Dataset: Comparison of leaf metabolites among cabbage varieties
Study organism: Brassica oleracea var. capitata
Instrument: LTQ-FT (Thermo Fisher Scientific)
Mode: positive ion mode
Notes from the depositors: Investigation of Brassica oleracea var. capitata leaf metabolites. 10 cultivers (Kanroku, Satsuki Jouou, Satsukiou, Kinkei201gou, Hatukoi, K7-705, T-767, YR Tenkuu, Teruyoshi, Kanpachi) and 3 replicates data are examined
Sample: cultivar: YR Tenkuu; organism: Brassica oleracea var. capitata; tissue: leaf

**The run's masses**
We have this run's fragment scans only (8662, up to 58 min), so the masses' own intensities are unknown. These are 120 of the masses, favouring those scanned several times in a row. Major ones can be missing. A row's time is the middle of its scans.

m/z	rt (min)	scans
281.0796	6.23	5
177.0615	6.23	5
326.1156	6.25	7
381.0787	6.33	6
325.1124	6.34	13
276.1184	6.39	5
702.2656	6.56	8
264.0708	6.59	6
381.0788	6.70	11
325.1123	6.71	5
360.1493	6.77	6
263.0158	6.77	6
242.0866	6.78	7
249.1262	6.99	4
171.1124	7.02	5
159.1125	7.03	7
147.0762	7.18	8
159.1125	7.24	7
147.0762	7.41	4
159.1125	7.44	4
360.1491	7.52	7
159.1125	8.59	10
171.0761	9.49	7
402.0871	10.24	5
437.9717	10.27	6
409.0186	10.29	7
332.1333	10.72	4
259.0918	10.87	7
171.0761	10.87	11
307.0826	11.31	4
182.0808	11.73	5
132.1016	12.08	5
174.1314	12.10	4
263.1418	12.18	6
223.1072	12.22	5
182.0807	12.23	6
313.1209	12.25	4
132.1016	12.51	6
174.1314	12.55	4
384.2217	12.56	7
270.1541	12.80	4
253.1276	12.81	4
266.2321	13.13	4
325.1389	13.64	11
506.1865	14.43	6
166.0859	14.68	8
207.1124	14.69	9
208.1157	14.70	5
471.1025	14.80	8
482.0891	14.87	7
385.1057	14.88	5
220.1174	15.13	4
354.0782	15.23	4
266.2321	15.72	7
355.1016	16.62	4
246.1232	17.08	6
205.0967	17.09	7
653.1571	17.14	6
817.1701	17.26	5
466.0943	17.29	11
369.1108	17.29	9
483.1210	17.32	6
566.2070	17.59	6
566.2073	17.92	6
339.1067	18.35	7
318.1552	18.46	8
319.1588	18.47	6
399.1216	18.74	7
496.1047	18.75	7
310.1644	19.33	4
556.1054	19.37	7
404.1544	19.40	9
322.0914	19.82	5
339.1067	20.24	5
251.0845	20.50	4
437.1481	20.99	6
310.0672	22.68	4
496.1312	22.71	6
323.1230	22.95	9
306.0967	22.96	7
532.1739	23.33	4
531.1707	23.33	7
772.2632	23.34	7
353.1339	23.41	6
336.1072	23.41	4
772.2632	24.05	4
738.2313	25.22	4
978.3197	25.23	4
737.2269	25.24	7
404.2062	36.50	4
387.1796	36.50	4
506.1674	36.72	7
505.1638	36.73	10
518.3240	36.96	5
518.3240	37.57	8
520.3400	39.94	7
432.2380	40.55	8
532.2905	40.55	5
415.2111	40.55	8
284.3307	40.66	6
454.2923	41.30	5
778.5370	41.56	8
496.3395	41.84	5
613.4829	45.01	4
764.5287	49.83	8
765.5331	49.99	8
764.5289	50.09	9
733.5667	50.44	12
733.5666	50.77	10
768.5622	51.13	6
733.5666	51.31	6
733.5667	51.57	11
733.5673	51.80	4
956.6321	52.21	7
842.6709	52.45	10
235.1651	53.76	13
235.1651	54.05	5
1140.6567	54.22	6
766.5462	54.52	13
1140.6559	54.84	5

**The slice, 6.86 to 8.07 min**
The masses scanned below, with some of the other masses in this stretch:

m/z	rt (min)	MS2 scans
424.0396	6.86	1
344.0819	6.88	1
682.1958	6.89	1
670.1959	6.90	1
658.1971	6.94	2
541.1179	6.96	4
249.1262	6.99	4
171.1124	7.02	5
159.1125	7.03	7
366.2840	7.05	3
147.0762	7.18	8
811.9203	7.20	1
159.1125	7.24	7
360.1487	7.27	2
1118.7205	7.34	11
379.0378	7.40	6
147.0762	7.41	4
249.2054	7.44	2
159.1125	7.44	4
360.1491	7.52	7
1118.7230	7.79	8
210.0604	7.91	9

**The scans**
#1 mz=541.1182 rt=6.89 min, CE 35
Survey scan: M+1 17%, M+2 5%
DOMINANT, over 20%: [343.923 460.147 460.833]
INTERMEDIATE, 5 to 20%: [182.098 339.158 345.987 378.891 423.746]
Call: Likely inorganic or metal-containing ion. Estimated probability 0.65.

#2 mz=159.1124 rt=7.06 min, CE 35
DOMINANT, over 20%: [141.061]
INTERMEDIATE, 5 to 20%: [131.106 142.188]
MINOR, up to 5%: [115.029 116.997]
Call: The ion is C7H15N2O2+. This scan alone may not settle the call. Much of the strong signal is not assigned to this ion.

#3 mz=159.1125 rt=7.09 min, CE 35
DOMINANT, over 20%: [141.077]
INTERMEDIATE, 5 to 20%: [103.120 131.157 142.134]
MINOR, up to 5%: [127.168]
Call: Ion C7H15N2O2+, likely [M+H]+ of C7H14N2O2; structure open. This scan alone may not settle the call. Estimated probability 0.85.

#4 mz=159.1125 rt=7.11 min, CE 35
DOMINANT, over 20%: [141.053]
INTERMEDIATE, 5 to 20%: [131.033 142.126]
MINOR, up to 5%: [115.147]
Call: The ion is C7H15N2O2+. This scan alone may not settle the call. Much of the strong signal is not assigned to this ion.

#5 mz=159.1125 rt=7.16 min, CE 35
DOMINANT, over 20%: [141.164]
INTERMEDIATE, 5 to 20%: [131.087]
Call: The ion is C7H15N2O2+. This scan alone may not settle the call. Much of the strong signal is not assigned to this ion.

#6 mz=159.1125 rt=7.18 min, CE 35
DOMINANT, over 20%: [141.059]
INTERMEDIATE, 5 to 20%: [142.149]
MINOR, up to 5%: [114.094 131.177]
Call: The ion is C7H15N2O2+. This scan alone may not settle the call. Much of the strong signal is not assigned to this ion.

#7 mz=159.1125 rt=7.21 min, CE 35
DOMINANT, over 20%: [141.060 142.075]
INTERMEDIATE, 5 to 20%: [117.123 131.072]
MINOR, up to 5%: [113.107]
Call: The ion is C7H15N2O2+. This scan alone may not settle the call. Much of the strong signal is not assigned to this ion.

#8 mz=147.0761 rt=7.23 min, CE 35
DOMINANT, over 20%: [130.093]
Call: Tentative composition C5H11N2O3+. Much of the strong signal is not assigned to this ion. The spectrum may be mixed.

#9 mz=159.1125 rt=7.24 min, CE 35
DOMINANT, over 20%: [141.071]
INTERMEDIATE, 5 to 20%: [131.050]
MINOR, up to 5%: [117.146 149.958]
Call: The ion is C7H15N2O2+. This scan alone may not settle the call. Much of the strong signal is not assigned to this ion.

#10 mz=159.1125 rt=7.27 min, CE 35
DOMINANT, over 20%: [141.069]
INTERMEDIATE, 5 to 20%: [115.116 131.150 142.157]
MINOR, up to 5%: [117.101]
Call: The ion is C7H15N2O2+. This scan alone may not settle the call. Much of the strong signal is not assigned to this ion.

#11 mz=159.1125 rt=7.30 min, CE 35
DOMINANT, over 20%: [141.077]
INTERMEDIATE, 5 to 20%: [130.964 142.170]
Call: Ion C7H15N2O2+, likely [M+H]+ of C7H14N2O2; structure open. This scan alone may not settle the call. Estimated probability 0.86.

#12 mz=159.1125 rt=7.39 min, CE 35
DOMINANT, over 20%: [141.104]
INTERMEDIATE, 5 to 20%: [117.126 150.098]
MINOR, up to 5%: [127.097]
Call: The ion is C7H15N2O2+. This scan alone may not settle the call.

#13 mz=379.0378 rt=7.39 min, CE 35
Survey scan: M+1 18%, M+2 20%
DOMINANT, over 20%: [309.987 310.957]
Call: Likely inorganic or metal-containing ion. This scan alone may not settle the call. Estimated probability 0.78.

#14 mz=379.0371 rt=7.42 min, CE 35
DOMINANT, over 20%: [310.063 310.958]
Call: Likely inorganic or metal-containing ion. This scan alone may not settle the call. Estimated probability 0.78.

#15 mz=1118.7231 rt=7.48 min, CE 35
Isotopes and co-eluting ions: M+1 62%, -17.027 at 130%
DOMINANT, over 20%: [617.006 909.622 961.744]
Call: Tentative composition C60H96N9O11+. This ion alone may not settle the call.

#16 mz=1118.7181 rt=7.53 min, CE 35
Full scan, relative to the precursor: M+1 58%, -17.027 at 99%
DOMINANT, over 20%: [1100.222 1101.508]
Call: Tentative composition C60H96N9O11+. This ion alone may not settle the call. Much of the strong signal is not assigned to this ion.

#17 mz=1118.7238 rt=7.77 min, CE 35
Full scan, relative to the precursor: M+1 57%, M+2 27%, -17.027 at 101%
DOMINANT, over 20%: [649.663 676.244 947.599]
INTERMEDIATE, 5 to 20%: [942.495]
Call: Tentative composition C60H96N9O11+. This ion alone may not settle the call. Estimated probability 0.72.
Assigned peaks: 676.244 = C35H38N3O11+

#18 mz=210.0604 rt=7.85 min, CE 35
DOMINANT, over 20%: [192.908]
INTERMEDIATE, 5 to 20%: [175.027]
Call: Likely inorganic or metal-containing ion. This scan alone may not settle the call. Estimated probability 0.78.

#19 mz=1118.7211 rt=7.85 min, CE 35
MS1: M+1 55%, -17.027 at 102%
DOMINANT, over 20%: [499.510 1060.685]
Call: Tentative composition C60H96N9O11+. This ion alone may not settle the call. Estimated probability 0.71.

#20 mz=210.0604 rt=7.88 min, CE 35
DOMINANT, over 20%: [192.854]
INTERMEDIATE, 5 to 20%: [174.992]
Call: Likely inorganic or metal-containing ion. This scan alone may not settle the call. Estimated probability 0.78.

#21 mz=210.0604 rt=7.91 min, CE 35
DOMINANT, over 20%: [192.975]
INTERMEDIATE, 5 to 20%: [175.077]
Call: Likely inorganic or metal-containing ion. This scan alone may not settle the call. Estimated probability 0.78.

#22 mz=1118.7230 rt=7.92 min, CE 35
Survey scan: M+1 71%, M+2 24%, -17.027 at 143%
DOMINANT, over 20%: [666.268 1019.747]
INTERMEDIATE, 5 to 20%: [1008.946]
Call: Tentative composition C60H96N9O11+. This ion alone may not settle the call. Estimated probability 0.74.

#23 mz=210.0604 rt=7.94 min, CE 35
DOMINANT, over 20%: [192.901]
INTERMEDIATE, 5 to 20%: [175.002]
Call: Likely inorganic or metal-containing ion. This scan alone may not settle the call. Estimated probability 0.78.

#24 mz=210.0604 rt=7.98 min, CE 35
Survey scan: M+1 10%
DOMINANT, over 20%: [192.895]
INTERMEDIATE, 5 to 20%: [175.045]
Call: Likely inorganic or metal-containing ion. This scan alone may not settle the call. Estimated probability 0.78.

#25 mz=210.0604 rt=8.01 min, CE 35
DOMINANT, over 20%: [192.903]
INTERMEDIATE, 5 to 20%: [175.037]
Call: Likely inorganic or metal-containing ion. This scan alone may not settle the call. Estimated probability 0.78.

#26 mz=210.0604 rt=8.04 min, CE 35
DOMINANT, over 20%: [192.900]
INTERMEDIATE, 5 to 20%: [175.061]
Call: Likely inorganic or metal-containing ion. This scan alone may not settle the call. Estimated probability 0.78.

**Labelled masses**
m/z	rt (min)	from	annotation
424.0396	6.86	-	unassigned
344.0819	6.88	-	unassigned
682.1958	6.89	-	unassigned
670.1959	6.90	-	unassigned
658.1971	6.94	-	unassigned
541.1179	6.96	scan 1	probably an inorganic or metal-containing ion
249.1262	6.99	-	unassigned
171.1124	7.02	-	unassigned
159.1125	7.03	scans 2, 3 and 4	probably C7H14N2O2 [M+H]+
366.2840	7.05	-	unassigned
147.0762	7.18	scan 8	tentatively C5H11N2O3+ (the spectrum may be mixed)
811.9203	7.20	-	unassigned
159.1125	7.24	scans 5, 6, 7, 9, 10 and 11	probably C7H14N2O2 [M+H]+
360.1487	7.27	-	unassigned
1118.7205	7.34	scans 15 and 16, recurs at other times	tentatively C60H96N9O11+ (perhaps background, or a peak's tail)
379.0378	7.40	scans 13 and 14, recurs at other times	probably an inorganic or metal-containing ion (perhaps background, or a peak's tail)
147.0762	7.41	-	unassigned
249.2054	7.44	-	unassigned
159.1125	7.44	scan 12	probably C7H15N2O2+
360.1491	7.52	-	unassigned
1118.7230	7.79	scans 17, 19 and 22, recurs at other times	tentatively C60H96N9O11+ (perhaps background, or a peak's tail)
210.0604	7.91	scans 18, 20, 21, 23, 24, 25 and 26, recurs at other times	probably an inorganic or metal-containing ion (perhaps background, or a peak's tail)